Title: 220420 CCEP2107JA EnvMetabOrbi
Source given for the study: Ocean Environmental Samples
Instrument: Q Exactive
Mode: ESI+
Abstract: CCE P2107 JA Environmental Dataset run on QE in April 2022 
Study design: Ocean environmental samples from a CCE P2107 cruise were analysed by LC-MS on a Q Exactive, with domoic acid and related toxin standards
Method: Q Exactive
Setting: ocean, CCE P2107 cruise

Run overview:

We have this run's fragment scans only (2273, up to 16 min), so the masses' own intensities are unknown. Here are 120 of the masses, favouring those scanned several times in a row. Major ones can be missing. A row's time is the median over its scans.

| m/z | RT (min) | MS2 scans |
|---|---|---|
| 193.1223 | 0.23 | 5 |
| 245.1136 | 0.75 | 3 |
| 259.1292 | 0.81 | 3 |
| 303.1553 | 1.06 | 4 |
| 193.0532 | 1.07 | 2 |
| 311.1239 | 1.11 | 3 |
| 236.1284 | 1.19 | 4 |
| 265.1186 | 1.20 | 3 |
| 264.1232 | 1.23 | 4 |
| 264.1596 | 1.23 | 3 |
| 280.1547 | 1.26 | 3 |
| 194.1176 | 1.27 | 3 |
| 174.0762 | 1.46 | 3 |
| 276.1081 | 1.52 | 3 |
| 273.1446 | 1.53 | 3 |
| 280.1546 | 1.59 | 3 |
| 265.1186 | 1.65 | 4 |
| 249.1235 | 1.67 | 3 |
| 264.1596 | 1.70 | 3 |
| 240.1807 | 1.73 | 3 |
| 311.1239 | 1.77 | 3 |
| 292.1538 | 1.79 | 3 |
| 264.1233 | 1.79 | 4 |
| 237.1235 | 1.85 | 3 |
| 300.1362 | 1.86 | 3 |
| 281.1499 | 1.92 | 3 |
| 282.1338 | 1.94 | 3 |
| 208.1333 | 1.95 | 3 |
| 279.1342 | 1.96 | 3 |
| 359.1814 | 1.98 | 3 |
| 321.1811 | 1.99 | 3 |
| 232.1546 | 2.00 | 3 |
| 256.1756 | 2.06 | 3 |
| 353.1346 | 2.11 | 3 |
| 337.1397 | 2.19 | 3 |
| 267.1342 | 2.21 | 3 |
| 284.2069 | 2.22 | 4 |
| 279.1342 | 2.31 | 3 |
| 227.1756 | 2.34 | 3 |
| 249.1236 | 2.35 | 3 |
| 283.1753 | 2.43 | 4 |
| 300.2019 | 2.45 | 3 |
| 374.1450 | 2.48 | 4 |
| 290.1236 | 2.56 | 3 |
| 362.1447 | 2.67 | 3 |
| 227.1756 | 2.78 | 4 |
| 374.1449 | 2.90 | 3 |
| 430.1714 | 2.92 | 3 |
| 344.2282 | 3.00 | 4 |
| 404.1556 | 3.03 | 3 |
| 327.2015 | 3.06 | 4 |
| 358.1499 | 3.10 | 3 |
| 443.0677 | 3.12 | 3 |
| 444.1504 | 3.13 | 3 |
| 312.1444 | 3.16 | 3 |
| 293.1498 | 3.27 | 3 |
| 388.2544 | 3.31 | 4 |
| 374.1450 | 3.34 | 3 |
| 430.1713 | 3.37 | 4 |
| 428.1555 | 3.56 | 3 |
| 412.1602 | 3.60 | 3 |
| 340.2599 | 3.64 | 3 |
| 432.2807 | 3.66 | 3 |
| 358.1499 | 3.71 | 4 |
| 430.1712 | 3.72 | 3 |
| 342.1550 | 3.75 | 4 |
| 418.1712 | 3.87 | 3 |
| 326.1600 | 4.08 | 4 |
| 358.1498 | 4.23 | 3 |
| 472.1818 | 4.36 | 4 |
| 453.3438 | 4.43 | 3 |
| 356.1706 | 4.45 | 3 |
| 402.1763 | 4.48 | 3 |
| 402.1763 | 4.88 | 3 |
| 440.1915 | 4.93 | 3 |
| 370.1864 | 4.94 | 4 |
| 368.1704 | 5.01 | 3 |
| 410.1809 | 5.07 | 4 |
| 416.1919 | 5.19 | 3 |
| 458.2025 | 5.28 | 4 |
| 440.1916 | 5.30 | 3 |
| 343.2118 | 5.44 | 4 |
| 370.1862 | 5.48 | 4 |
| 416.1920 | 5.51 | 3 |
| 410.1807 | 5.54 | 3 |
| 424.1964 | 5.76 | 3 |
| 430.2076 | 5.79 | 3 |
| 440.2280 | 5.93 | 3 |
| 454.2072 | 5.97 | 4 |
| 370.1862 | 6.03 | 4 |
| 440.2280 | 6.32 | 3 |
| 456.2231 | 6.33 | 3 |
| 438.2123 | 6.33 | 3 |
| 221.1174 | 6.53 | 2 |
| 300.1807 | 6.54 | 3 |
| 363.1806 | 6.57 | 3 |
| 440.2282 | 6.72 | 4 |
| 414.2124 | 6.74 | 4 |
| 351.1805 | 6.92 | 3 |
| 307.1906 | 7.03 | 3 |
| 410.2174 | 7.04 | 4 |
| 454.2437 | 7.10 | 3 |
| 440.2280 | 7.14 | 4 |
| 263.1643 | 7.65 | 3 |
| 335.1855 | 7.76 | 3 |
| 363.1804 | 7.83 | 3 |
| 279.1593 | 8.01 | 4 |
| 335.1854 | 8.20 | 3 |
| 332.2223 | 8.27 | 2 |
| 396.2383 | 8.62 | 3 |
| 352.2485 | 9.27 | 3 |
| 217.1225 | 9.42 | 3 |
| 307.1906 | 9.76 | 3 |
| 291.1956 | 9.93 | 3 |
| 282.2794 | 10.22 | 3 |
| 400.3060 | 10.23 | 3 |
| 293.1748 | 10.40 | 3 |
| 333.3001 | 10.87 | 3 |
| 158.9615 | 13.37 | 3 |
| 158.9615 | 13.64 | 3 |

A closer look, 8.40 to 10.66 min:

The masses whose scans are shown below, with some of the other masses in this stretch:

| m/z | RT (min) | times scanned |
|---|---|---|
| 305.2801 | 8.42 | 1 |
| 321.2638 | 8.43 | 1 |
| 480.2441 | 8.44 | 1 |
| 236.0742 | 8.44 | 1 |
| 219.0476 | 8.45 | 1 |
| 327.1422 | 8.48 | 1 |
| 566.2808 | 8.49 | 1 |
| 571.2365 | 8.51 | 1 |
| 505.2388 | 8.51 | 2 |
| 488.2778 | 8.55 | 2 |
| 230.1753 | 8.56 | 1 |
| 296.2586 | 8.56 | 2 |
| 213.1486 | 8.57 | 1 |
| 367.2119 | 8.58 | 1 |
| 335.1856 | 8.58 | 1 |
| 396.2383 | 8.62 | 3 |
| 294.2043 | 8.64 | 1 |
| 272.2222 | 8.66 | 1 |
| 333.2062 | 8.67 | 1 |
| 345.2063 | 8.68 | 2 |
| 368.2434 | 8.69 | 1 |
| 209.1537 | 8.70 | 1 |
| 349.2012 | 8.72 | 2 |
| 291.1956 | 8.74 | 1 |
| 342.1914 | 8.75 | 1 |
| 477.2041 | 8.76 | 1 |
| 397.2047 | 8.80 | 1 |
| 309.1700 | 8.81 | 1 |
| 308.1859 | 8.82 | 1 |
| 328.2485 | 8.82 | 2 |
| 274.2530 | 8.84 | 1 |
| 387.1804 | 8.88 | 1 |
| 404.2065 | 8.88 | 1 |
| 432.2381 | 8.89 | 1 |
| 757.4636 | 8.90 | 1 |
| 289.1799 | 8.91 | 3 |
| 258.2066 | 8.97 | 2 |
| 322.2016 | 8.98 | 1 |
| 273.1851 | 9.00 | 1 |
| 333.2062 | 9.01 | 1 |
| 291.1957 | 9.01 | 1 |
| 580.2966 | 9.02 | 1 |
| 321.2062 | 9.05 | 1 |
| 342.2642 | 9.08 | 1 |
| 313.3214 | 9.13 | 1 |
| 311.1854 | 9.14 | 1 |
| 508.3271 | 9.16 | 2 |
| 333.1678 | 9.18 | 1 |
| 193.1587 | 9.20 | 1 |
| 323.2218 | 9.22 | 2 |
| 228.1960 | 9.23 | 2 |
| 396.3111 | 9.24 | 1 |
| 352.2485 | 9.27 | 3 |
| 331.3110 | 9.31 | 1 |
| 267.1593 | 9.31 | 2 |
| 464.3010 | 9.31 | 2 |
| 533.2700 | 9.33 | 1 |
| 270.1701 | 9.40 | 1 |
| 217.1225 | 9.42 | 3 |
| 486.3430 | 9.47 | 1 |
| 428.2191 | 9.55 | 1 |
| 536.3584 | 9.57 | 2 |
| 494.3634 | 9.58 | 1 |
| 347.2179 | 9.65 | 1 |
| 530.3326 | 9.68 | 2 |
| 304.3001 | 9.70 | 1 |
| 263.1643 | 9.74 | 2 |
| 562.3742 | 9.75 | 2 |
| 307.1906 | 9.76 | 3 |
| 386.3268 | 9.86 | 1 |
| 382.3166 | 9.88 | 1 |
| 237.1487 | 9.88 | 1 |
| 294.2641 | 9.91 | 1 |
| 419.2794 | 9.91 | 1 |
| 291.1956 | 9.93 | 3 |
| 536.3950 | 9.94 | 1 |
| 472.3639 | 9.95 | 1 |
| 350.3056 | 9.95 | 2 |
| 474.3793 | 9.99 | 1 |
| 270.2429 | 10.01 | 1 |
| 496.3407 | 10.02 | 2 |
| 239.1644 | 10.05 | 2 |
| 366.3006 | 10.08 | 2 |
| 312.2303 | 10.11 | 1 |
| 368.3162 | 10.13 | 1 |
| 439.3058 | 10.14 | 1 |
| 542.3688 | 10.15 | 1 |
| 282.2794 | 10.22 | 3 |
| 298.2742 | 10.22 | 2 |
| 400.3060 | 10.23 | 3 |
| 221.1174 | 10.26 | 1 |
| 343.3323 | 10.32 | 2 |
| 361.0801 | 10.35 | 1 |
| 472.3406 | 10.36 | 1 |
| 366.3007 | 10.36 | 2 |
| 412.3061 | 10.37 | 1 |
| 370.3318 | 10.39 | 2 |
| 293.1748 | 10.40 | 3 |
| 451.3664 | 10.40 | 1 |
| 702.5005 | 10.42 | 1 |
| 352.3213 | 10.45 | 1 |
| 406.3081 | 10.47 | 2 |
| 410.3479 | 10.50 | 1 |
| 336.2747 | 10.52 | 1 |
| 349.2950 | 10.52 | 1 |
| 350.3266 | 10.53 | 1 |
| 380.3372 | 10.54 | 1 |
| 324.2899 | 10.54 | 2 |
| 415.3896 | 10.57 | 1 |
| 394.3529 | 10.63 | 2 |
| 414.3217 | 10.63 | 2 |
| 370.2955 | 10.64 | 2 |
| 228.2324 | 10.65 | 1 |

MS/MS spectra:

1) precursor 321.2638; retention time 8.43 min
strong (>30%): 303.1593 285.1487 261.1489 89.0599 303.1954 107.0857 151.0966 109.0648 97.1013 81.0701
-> Composition C17H37O5+; not identified further.
Assigned peaks:
  81.0701 C6H9+
  97.1013 C7H13+
  107.0857 C8H11+
  109.0648 C7H9O+
  151.0966 C6H15O4+

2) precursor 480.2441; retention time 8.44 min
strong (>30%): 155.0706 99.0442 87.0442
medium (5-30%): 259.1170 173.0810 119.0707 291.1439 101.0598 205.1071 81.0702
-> C21H38NO11+; most likely C21H34O11 as [M+NH4]+. No structure assigned.
Assigned peaks:
  81.0702 C6H9+
  87.0442 C4H7O2+
  99.0442 C5H7O2+
  101.0598 C5H9O2+
  119.0707 C5H11O3+
  155.0706 C8H11O3+
  173.0810 C8H13O4+
  205.1071 C9H17O5+
  259.1170 C12H19O6+
  291.1439 C13H23O7+

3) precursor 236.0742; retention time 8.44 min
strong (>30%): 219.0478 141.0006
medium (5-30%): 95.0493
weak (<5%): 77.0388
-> Diphenylsulfone, O=S(=O)(c1ccccc1)c1ccccc1; C12H10O2S, [M+NH4]+. No standard was run. Class: Benzene and substituted derivatives.
Assigned peaks:
  77.0388 C6H5+ phenyl
  95.0493 C6H7O+
  141.0006 C6H5O2S+ (piece *S(=O)(=O)c1ccccc1)
  219.0478 C12H11O2S+ (NH3 lost)
Structure candidates for C12H10O2S [M+NH4]+, most likely first:
  95% Diphenylsulfone, O=S(=O)(c1ccccc1)c1ccccc1
  5% other

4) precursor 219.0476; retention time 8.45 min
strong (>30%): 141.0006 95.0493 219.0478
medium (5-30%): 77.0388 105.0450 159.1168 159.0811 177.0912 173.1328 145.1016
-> Elutes with scan 3, and the two masses fit one molecule, C12H10O2S, as [M+NH4]+ there and [M+H]+ here. Diphenylsulfone, O=S(=O)(c1ccccc1)c1ccccc1; C12H10O2S, [M+H]+. No standard was run. Class: Benzene and substituted derivatives.
Assigned peaks:
  77.0388 C6H5+ phenyl
  95.0493 C6H7O+
  141.0006 C6H5O2S+ (piece *S(=O)(=O)c1ccccc1)
  159.0811 C11H11O+ (COS lost)
  219.0478 C12H11O2S+ (precursor)
Structure candidates for C12H10O2S [M+H]+, most likely first:
  91% Diphenylsulfone, O=S(=O)(c1ccccc1)c1ccccc1
  9% other

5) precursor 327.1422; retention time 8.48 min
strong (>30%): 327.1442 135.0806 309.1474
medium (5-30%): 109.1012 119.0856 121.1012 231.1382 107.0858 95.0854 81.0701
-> Low-mass fragments fit 135.0806 C9H11O+, 119.0856 C9H11+, 109.1012 C8H13+, 107.0858 C8H11+, 95.0854 C7H11+, 81.0701 C6H9+.

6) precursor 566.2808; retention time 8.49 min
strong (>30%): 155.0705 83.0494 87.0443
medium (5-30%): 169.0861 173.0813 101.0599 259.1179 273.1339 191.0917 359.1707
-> C25H44NO13+; most likely C25H40O13 as [M+NH4]+. No structure assigned. Class: Carboxylic acids and derivatives.
Assigned peaks:
  83.0494 C5H7O+
  87.0443 C4H7O2+
  101.0599 C5H9O2+
  155.0705 C8H11O3+
  169.0861 C9H13O3+
  173.0813 C8H13O4+
  191.0917 C8H15O5+
  259.1179 C12H19O6+
  273.1339 C13H21O6+
  359.1707 C17H27O8+

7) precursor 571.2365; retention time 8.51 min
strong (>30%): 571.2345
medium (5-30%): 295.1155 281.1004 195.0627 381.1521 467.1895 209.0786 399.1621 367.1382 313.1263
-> Comes out with scan 6, and together they fit one molecule, C25H40O13, as [M+NH4]+ there and [M+Na]+ here. The ion is then C25H40NaO13+.
Assigned peaks:
  195.0627 C8H12NaO4+
  209.0786 C9H14NaO4+
  281.1004 C12H18NaO6+
  295.1155 C13H20NaO6+
  313.1263 C13H22NaO7+
  367.1382 C18H23O8+
  381.1521 C17H26NaO8+
  399.1621 C17H28NaO9+
  467.1895 C21H32NaO10+
  571.2345 C25H40NaO13+ (precursor)
Structure candidates for C25H40O13 [M+Na]+, most likely first:
  8% COC(=O)CC(C)OC(=O)CC(C)OC(=O)CC(C)OC(=O)CC(C)OC(=O)CC(C)OC(=O)CC(C)O (in silico)
  5% CCC(O)C(=O)OC(CC)C(=O)OC(CC)C(=O)OC(CC)C(=O)OC(CC)C(=O)OC(CC)C(=O)OC
  87% other

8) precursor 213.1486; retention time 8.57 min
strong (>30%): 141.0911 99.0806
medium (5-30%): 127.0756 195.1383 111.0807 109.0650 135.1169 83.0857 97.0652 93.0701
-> Composition C12H21O3+; not identified further.
Assigned peaks:
  83.0857 C6H11+
  93.0701 C7H9+
  97.0652 C6H9O+
  99.0806 C6H11O+
  109.0650 C7H9O+
  111.0807 C7H11O+
  127.0756 C7H11O2+ (C5H10O lost)
  135.1169 C10H15+ (C2H6O3 lost)
  141.0911 C8H13O2+ (C4H8O lost)
  195.1383 C12H19O2+ (H2O lost)

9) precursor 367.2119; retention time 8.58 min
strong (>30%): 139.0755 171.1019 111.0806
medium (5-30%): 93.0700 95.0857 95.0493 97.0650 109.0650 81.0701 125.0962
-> Composition C20H31O6+; not identified further.
Assigned peaks:
  81.0701 C6H9+
  93.0700 C7H9+
  95.0493 C6H7O+
  95.0857 C7H11+
  97.0650 C6H9O+
  109.0650 C7H9O+
  111.0806 C7H11O+
  125.0962 C8H13O+
  139.0755 C8H11O2+
  171.1019 C9H15O3+

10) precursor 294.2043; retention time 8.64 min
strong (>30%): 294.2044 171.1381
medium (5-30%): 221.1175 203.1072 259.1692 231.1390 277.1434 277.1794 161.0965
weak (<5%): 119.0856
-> C15H29NNaO3+; most likely C15H29NO3 as [M+Na]+. No structure assigned. Another ion of the same compound would help confirm this.
Assigned peaks:
  119.0856 C9H11+
  161.0965 C11H13O+
  171.1381 C10H19O2+
  294.2044 C15H29NNaO3+ (precursor)

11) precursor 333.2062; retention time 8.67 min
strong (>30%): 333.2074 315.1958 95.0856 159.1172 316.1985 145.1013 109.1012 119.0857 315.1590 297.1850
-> Level 3: related to the [M+H-H2O]+ ion of 12,15-dihydroxy-7-methyl-8-oxabicyclo[11.3.0]hexadeca-2,10-dien-9-one, CC1CCCC=CC2CC(O)CC2C(O)C=CC(=O)O1, with +C4H6O (+70.0419 Da). Ion formula C20H29O4+. The link is tentative.
Assigned peaks:
  95.0856 C7H11+
  109.1012 C8H13+
  119.0857 C9H11+
  145.1013 C11H13+
  159.1172 C12H15+
  297.1850 C20H25O2+ (2 H2O lost)
  315.1958 C20H27O3+ (H2O lost)
  333.2074 C20H29O4+ (precursor)

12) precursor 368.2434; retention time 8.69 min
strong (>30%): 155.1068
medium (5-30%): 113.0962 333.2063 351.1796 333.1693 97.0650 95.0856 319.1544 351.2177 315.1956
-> C20H34NO5+; most likely C20H30O5 as [M+NH4]+. No structure assigned.
Assigned peaks:
  95.0856 C7H11+
  97.0650 C6H9O+
  113.0962 C7H13O+
  155.1068 C9H15O2+
  315.1956 C20H27O3+ (2 H2O + NH3 lost)
  333.2063 C20H29O4+ (H2O + NH3 lost)
  351.2177 C20H31O5+ (NH3 lost)

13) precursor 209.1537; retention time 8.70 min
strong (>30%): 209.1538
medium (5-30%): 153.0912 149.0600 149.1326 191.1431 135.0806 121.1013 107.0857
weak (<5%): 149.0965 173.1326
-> C13H21O2+; most likely C13H20O2 as [M+H]+. No structure assigned.
Assigned peaks:
  107.0857 C8H11+
  135.0806 C9H11O+ (C4H10O lost)
  149.0965 C10H13O+ (C3H8O lost)
  149.1326 C11H17+ (C2H4O2 lost)
  153.0912 C9H13O2+ (C4H8 lost)
  173.1326 C13H17+ (2 H2O lost)
  191.1431 C13H19O+ (H2O lost)
  209.1538 C13H21O2+ (precursor)
Structure candidates for C13H20O2 [M+H]+, most likely first:
  5% CC(=O)C=CC12OC1(C)CCCC2(C)C
  5% hydroxy-beta-ionone, CC(=O)C=CC1=C(C)CC(O)CC1(C)C
  90% other

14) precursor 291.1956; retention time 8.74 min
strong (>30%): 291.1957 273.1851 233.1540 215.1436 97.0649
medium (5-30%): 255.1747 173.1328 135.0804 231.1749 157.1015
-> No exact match. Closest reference: androstanedione, CC12CCC3C(CCC4CC(=O)CCC43C)C1CCC2=O ([M+H]+ 289.2162), shifted by +1.9793 (+O -CH2). Likely C18H26O3, observed as [M+H]+. The link is tentative.
Assigned peaks:
  97.0649 C6H9O+
  135.0804 C9H11O+
  157.1015 C12H13+
  173.1328 C13H17+
  215.1436 C15H19O+ (C3H8O2 lost)
  231.1749 C16H23O+ (C2H4O2 lost)
  233.1540 C15H21O2+ (C3H6O lost)
  255.1747 C18H23O+ (2 H2O lost)
  273.1851 C18H25O2+ (H2O lost)
  291.1957 C18H27O3+ (precursor)

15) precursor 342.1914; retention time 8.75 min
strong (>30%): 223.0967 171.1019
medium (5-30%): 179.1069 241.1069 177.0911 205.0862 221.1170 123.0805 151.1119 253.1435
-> C17H28NO6+; most likely C17H24O6 as [M+NH4]+. No structure assigned.
Assigned peaks:
  123.0805 C8H11O+
  151.1119 C10H15O+
  171.1019 C9H15O3+
  177.0911 C11H13O2+
  179.1069 C11H15O2+
  221.1170 C13H17O3+
  223.0967 C12H15O4+
  241.1069 C12H17O5+
  253.1435 C14H21O4+ (C3H7NO2 lost)

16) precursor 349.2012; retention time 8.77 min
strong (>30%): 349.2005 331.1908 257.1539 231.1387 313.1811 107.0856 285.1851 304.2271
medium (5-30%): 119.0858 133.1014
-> Composition C20H29O5+; not identified further.
Assigned peaks:
  107.0856 C8H11+
  119.0858 C9H11+
  231.1387 C15H19O2+
  257.1539 C17H21O2+ (C3H8O3 lost)
  285.1851 C19H25O2+ (CH2O2 + H2O lost)
  313.1811 C20H25O3+ (2 H2O lost)
  331.1908 C20H27O4+ (H2O lost)
  349.2005 C20H29O5+ (precursor)

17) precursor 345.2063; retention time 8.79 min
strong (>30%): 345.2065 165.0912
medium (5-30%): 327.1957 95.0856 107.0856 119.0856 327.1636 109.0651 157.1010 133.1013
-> Composition C21H29O4+; not identified further.
Assigned peaks:
  95.0856 C7H11+
  107.0856 C8H11+
  109.0651 C7H9O+
  119.0856 C9H11+
  157.1010 C12H13+
  165.0912 C10H13O2+
  327.1957 C21H27O3+ (H2O lost)
  345.2065 C21H29O4+ (precursor)

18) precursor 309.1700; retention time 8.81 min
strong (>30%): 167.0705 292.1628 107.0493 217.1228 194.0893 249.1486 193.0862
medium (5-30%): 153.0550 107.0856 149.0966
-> Composition C17H25O5+; not identified further.
Assigned peaks:
  107.0493 C7H7O+
  107.0856 C8H11+
  149.0966 C10H13O+
  153.0550 C8H9O3+
  167.0705 C9H11O3+
  193.0862 C11H13O3+
  217.1228 C14H17O2+ (C3H8O3 lost)
  249.1486 C15H21O3+ (C2H4O2 lost)

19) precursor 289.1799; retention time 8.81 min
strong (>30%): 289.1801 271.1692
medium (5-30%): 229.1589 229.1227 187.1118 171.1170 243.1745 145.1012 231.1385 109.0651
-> Composition C18H25O3+; not identified further.
Assigned peaks:
  109.0651 C7H9O+
  145.1012 C11H13+
  171.1170 C13H15+
  187.1118 C13H15O+
  229.1227 C15H17O2+ (C3H8O lost)
  229.1589 C16H21O+ (C2H4O2 lost)
  231.1385 C15H19O2+ (C3H6O lost)
  243.1745 C17H23O+ (CH2O2 lost)
  271.1692 C18H23O2+ (H2O lost)
  289.1801 C18H25O3+ (precursor)

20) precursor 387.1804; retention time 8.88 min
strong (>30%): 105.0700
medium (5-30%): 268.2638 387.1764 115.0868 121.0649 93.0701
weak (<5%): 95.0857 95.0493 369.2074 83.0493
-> Composition C22H27O6+; not identified further.
Assigned peaks:
  93.0701 C7H9+
  105.0700 C8H9+
  121.0649 C8H9O+
  387.1764 C22H27O6+ (precursor)

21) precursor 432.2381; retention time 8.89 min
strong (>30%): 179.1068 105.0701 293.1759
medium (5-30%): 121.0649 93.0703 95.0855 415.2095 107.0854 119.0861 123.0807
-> Best ion formula, uncertain: C24H34NO6+.
Assigned peaks:
  93.0703 C7H9+
  95.0855 C7H11+
  105.0701 C8H9+
  107.0854 C8H11+
  119.0861 C9H11+
  121.0649 C8H9O+
  123.0807 C8H11O+
  179.1068 C11H15O2+
  293.1759 C17H25O4+

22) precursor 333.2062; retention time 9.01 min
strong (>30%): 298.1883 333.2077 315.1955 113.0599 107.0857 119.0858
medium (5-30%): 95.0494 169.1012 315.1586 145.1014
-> C20H29O4+; most likely C20H28O4 as [M+H]+. No structure assigned.
Assigned peaks:
  95.0494 C6H7O+
  107.0857 C8H11+
  113.0599 C6H9O2+
  119.0858 C9H11+
  145.1014 C11H13+
  169.1012 C13H13+
  315.1955 C20H27O3+ (H2O lost)
  333.2077 C20H29O4+ (precursor)

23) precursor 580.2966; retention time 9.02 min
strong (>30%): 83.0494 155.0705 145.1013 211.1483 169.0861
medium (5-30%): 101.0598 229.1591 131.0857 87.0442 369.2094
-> Best ion formula, uncertain: C26H46NO13+.
Assigned peaks:
  83.0494 C5H7O+
  87.0442 C4H7O2+
  101.0598 C5H9O2+
  131.0857 C10H11+
  145.1013 C11H13+
  155.0705 C8H11O3+
  169.0861 C9H13O3+
  211.1483 C16H19+
  229.1591 C16H21O+

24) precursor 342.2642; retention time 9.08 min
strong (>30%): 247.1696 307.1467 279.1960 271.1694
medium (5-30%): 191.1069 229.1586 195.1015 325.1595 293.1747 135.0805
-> C19H36NO4+; most likely C19H32O4 as [M+NH4]+. No structure assigned.
Assigned peaks:
  135.0805 C9H11O+
  229.1586 C16H21O+
  247.1696 C16H23O2+
  279.1960 C17H27O3+

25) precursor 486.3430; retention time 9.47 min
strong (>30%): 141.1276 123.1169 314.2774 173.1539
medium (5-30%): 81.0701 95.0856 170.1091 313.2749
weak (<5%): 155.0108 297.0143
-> Low-mass fragments fit 173.1539 C10H21O2+, 141.1276 C9H17O+, 123.1169 C9H15+, 95.0856 C7H11+, 81.0701 C6H9+.

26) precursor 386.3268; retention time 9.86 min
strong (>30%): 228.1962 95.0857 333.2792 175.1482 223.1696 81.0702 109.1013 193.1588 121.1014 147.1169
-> Best ion formula, uncertain: C22H44NO4+.
Assigned peaks:
  81.0702 C6H9+
  95.0857 C7H11+
  109.1013 C8H13+
  147.1169 C11H15+
  175.1482 C13H19+
  193.1588 C13H21O+
  228.1962 C13H26NO2+
  333.2792 C22H37O2+ (2 H2O + NH3 lost)

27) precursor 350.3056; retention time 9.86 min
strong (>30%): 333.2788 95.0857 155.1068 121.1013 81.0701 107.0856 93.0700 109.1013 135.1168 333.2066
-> Composition C22H40NO2+; not identified further.
Assigned peaks:
  81.0701 C6H9+
  93.0700 C7H9+
  95.0857 C7H11+
  107.0856 C8H11+
  109.1013 C8H13+
  135.1168 C10H15+
  155.1068 C9H15O2+
  333.2788 C22H37O2+ (NH3 lost)

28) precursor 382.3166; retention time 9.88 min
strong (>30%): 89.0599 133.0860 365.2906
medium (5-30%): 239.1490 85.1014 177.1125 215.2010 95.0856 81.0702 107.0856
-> C19H44NO6+; most likely C19H40O6 as [M+NH4]+. No structure assigned. Class: Organooxygen compounds.
Assigned peaks:
  81.0702 C6H9+
  85.1014 C6H13+
  89.0599 C4H9O2+
  95.0856 C7H11+
  107.0856 C8H11+
  177.1125 C8H17O4+
  239.1490 C10H23O6+
  365.2906 C19H41O6+ (NH3 lost)

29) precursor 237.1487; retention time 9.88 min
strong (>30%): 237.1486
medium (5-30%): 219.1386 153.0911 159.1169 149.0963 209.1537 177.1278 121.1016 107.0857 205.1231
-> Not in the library, but it fragments like 3a-hydroxy-3,5a,9-trimethyl-2H,3H,3aH,4H,5H,5aH,6H,7H,8H,9bH-naphtho[1,2-b]furan-2-one (CC1=C2C3OC(=O)C(C)C3(O)CCC2(C)CCC1) offset by -14.0157 = -CH2. That gives C14H20O3 ([M+H]+). The link is tentative.
Assigned peaks:
  107.0857 C8H11+
  149.0963 C10H13O+ (C4H8O2 lost)
  159.1169 C12H15+ (C2H6O3 lost)
  177.1278 C12H17O+ (C2H4O2 lost)
  219.1386 C14H19O2+ (H2O lost)
  237.1486 C14H21O3+ (precursor)

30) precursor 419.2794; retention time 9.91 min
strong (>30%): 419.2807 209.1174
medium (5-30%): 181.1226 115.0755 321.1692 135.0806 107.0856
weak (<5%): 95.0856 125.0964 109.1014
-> Composition C25H39O5+; not identified further. Class: Prenol lipids.
Assigned peaks:
  95.0856 C7H11+
  107.0856 C8H11+
  109.1014 C8H13+
  115.0755 C6H11O2+
  125.0964 C8H13O+
  135.0806 C9H11O+
  181.1226 C11H17O2+
  209.1174 C12H17O3+
  321.1692 C18H25O5+ (C7H14 lost)
  419.2807 C25H39O5+ (precursor)

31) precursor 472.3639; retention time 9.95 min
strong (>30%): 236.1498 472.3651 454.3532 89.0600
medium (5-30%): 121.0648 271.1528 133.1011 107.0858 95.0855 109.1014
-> Level 3: LDGTS 16:1 | C26H49NO6 | [M+H]+. Double-bond position and branching are not determined.
Assigned peaks:
  95.0855 C7H11+
  107.0858 C8H11+
  109.1014 C8H13+
  121.0648 C8H9O+
  236.1498 C10H22NO5+
  454.3532 C26H48NO5+ (H2O lost)
  472.3651 C26H50NO6+ (precursor)

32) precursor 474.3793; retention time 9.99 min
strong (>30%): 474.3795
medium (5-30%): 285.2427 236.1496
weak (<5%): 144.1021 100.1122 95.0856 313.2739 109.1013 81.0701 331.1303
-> lyso-DGTS or lyso-DGTA betaine lipid; LDGTS 16:0; C26H51NO6; [M+H]+.
Assigned peaks:
  81.0701 C6H9+
  95.0856 C7H11+
  100.1122 C6H14N+
  109.1013 C8H13+
  144.1021 C7H14NO2+
  236.1496 C10H22NO5+
  285.2427 C17H33O3+
  313.2739 C19H37O3+
  474.3795 C26H52NO6+ (precursor)

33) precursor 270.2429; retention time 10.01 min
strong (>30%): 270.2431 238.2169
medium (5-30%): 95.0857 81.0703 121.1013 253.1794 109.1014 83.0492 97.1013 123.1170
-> Composition C16H32NO2+; not identified further.
Assigned peaks:
  81.0703 C6H9+
  83.0492 C5H7O+
  95.0857 C7H11+
  97.1013 C7H13+
  109.1014 C8H13+
  123.1170 C9H15+
  238.2169 C15H28NO+ (CH4O lost)
  270.2431 C16H32NO2+ (precursor)

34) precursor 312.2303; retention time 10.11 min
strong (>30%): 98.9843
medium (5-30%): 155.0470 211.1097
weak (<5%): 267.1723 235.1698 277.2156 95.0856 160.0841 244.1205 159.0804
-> C14H35NO4P+; most likely C14H31O4P as [M+NH4]+. No structure assigned. Class: Organic phosphoric acids and derivatives.
Assigned peaks:
  98.9843 H4O4P+
  155.0470 C4H12O4P+
  211.1097 C8H20O4P+
  267.1723 C12H28O4P+ (C2H7N lost)
Structure candidates for C14H31O4P [M+NH4]+, most likely first:
  11% dibutyl hexyl phosphate, CCCCCCOP(=O)(OCCCC)OCCCC
  4% butyl ethyl octyl phosphate, CCCCCCCCOP(=O)(OCC)OCCCC
  85% other

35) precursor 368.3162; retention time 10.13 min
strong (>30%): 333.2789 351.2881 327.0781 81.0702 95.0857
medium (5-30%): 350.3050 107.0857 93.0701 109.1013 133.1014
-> A weak lead: FA 20:1 amide of glycine, C22H41NO3, [M+H]+.
Assigned peaks:
  81.0702 C6H9+
  93.0701 C7H9+
  95.0857 C7H11+
  107.0857 C8H11+
  109.1013 C8H13+
  333.2789 C22H37O2+ (H2O + NH3 lost)
  350.3050 C22H40NO2+ (H2O lost)

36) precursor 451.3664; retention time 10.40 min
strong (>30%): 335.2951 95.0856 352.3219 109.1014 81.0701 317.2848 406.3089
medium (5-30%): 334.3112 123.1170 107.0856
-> Losses from the precursor: C2H7N to 406.3089. Low-mass fragments fit 123.1170 C9H15+, 109.1014 C8H13+, 107.0856 C8H11+, 95.0856 C7H11+, 81.0701 C6H9+.

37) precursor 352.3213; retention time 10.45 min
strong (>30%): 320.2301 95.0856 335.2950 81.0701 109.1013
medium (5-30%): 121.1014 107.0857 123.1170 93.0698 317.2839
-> Best ion formula, uncertain: C22H42NO2+.
Assigned peaks:
  81.0701 C6H9+
  93.0698 C7H9+
  95.0856 C7H11+
  107.0857 C8H11+
  109.1013 C8H13+
  123.1170 C9H15+
  317.2839 C22H37O+ (H2O + NH3 lost)
  335.2950 C22H39O2+ (NH3 lost)

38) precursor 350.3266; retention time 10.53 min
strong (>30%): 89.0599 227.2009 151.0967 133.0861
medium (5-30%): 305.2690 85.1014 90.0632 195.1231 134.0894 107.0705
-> Tentatively 2-[2-(2-tridecoxyethoxy)ethoxy]ethanol, CCCCCCCCCCCCCOCCOCCOCCO or a related isomer (C19H40O4, [M+NH4]+). Class: Organooxygen compounds.
Assigned peaks:
  85.1014 C6H13+
  107.0705 C4H11O3+
  151.0967 C6H15O4+
  305.2690 C17H37O4+ (C2H7N lost)

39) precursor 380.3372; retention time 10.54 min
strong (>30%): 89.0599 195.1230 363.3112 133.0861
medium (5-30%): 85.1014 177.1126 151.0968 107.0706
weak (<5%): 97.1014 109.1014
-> Tentatively 3,6,9,12-Tetraoxatetracosan-1-ol, CCCCCCCCCCCCOCCOCCOCCOCCO or a related isomer (C20H42O5, [M+NH4]+). Class: Organooxygen compounds.
Assigned peaks:
  85.1014 C6H13+
  97.1014 C7H13+
  107.0706 C4H11O3+
  151.0968 C6H15O4+
  195.1230 C8H19O5+
  363.3112 C20H43O5+ (NH3 lost)

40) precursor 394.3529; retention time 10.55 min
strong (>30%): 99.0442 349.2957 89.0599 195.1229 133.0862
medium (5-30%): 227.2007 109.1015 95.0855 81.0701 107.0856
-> C21H48NO5+; most likely C21H44O5 as [M+NH4]+. No structure assigned. Class: Organooxygen compounds.
Assigned peaks:
  81.0701 C6H9+
  95.0855 C7H11+
  99.0442 C5H7O2+
  107.0856 C8H11+
  109.1015 C8H13+
  195.1229 C8H19O5+
  349.2957 C19H41O5+ (C2H7N lost)

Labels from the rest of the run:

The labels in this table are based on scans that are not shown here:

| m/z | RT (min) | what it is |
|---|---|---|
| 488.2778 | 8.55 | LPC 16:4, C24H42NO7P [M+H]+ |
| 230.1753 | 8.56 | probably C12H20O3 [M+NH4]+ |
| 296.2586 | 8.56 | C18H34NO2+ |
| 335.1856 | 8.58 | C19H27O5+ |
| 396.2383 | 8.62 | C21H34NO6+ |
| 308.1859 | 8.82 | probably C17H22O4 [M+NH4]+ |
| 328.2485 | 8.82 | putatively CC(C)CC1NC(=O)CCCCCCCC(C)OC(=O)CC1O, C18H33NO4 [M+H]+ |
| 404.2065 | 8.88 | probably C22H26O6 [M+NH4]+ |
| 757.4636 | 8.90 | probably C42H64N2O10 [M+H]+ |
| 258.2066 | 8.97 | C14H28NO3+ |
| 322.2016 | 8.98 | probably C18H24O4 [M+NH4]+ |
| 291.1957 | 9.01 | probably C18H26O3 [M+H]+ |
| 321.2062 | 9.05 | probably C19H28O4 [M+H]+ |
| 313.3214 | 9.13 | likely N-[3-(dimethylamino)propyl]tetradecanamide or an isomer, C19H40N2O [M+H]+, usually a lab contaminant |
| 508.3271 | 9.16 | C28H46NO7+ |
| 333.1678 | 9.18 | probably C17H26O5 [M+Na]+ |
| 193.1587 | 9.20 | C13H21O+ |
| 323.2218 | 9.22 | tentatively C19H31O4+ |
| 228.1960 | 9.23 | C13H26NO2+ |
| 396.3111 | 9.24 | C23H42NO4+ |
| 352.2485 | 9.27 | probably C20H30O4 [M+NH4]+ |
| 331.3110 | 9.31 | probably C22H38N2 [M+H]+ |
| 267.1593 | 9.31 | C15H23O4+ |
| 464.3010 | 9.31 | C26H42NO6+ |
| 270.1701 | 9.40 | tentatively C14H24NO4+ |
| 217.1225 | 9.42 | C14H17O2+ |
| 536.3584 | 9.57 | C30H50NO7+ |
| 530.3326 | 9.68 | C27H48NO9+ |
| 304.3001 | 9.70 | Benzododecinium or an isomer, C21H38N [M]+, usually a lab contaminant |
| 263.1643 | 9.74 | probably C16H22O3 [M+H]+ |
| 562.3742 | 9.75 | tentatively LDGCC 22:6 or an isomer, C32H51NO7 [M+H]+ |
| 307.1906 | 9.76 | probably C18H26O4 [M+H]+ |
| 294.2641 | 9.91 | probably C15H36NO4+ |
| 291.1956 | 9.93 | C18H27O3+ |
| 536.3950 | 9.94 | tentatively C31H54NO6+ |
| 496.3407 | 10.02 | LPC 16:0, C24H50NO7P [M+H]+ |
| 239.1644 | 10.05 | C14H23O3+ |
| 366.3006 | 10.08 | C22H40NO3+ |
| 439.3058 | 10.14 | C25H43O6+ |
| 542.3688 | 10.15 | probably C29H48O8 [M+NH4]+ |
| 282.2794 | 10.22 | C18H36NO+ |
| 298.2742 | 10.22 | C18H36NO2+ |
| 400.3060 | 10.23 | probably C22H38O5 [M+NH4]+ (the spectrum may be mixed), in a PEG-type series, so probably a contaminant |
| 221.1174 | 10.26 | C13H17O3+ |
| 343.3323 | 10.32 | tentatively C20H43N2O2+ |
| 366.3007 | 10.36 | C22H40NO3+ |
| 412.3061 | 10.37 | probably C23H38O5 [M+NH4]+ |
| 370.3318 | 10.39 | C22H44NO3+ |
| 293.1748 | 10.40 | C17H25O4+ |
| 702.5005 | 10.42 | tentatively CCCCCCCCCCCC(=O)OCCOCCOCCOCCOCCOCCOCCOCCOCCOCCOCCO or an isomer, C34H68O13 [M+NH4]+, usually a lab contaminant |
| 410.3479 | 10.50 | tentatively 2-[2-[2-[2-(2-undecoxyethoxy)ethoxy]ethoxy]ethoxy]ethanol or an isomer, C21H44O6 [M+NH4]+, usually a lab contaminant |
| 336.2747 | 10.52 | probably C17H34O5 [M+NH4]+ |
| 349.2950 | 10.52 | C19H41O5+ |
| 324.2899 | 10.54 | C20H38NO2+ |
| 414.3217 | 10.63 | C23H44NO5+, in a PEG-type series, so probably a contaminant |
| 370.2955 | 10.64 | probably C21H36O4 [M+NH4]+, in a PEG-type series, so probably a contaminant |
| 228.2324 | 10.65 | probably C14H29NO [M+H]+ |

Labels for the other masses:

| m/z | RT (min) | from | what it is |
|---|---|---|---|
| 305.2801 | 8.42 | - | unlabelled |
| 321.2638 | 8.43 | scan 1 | C17H37O5+ |
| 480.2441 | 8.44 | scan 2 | probably C21H34O11 [M+NH4]+ |
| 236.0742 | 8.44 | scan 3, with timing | probably [M+NH4]+ of the molecule that gives 219.0476 (Diphenylsulfone), usually a lab contaminant |
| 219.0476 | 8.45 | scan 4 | Diphenylsulfone, C12H10O2S [M+H]+, usually a lab contaminant |
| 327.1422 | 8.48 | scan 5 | unlabelled |
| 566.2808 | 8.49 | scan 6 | probably C25H40O13 [M+NH4]+ |
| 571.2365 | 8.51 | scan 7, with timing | probably [M+Na]+ of the molecule that gives 566.2808 (C25H40O13) |
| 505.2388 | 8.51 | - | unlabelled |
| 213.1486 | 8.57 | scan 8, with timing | probably [M+H]+ of the molecule that gives 230.1753 (C12H20O3) |
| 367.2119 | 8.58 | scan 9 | C20H31O6+ |
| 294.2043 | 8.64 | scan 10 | probably C15H29NO3 [M+Na]+ |
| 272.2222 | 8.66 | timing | probably [M+H]+ of the molecule that gives 294.2043 (C15H29NO3) |
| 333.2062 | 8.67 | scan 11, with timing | probably [M+H-H2O]+ of the molecule that gives 368.2434 (C20H30O5) |
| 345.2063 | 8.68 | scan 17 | C21H29O4+ |
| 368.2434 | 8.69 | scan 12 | probably C20H30O5 [M+NH4]+ |
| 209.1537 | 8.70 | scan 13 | probably C13H20O2 [M+H]+ |
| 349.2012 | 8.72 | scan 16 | C20H29O5+ |
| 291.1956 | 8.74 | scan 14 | probably C18H26O3 [M+H]+ |
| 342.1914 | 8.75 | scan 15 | probably C17H24O6 [M+NH4]+ |
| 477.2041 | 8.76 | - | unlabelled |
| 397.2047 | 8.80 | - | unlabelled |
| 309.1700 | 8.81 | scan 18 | C17H25O5+ |
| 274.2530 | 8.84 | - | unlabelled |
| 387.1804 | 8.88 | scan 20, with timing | probably [M+H]+ of the molecule that gives 404.2065 (C22H26O6) |
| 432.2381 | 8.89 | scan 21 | tentatively C24H34NO6+ |
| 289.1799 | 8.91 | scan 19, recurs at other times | C18H25O3+ (perhaps background, or a peak's tail) |
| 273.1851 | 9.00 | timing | probably [M+H-H2O]+ of the molecule that gives 291.1957 (C18H26O3) |
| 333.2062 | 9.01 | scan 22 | probably C20H28O4 [M+H]+ |
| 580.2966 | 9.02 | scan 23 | tentatively C26H46NO13+ |
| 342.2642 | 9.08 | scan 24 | probably C19H32O4 [M+NH4]+ |
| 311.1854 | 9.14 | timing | probably [M+H]+ of the molecule that gives 333.1678 (C17H26O5) |
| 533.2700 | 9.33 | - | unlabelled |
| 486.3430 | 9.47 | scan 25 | unlabelled |
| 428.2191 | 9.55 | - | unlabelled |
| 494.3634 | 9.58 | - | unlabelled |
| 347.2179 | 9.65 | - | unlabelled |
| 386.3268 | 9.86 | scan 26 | tentatively C22H44NO4+ |
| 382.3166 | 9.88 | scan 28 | probably C19H40O6 [M+NH4]+ |
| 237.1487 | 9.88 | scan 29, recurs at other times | probably C14H20O3 [M+H]+ (perhaps background, or a peak's tail) |
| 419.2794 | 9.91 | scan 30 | C25H39O5+ |
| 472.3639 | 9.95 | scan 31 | LDGTS 16:1, C26H49NO6 [M+H]+ |
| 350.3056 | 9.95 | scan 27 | C22H40NO2+ |
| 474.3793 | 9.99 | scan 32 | LDGTS 16:0, C26H51NO6 [M+H]+ |
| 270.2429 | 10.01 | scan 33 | C16H32NO2+ |
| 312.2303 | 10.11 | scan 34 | probably C14H31O4P [M+NH4]+ |
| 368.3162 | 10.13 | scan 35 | tentatively FA 20:1 amide of glycine, C22H41NO3 [M+H]+ |
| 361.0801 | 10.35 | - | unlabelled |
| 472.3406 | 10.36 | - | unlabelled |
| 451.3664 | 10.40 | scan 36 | unlabelled |
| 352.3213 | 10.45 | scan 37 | tentatively C22H42NO2+ |
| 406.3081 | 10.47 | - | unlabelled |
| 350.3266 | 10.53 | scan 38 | tentatively 2-[2-(2-tridecoxyethoxy)ethoxy]ethanol or an isomer, C19H40O4 [M+NH4]+, usually a lab contaminant |
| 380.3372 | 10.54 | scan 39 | tentatively 3,6,9,12-Tetraoxatetracosan-1-ol or an isomer, C20H42O5 [M+NH4]+, usually a lab contaminant |
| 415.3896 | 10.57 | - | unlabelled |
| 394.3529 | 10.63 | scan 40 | probably C21H44O5 [M+NH4]+ |

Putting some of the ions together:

- At 8.45 min, 2 masses probably come from one molecule, Diphenylsulfone (C12H10O2S), usually a lab contaminant: 219.0476 [M+H]+ and 236.0742 [M+NH4]+.
- At 8.49 min, 2 masses probably come from one molecule, C25H40O13: 566.2808 [M+NH4]+ and 571.2365 [M+Na]+.
- At 8.56 min, 2 masses probably come from one molecule, C12H20O3: 230.1753 [M+NH4]+ and 213.1486 [M+H]+.
- At 8.64 min, 2 masses probably come from one molecule, C15H29NO3: 294.2043 [M+Na]+ and 272.2222 [M+H]+.
- At 8.69 min, 2 masses probably come from one molecule, C20H30O5: 368.2434 [M+NH4]+ and 333.2062 [M+H-H2O]+.
- At 8.88 min, 2 masses probably come from one molecule, C22H26O6: 404.2065 [M+NH4]+ and 387.1804 [M+H]+.
- At 9.01 min, 2 masses probably come from one molecule, C18H26O3: 291.1957 [M+H]+ and 273.1851 [M+H-H2O]+.
- At 9.18 min, 2 masses probably come from one molecule, C17H26O5: 333.1678 [M+Na]+ and 311.1854 [M+H]+.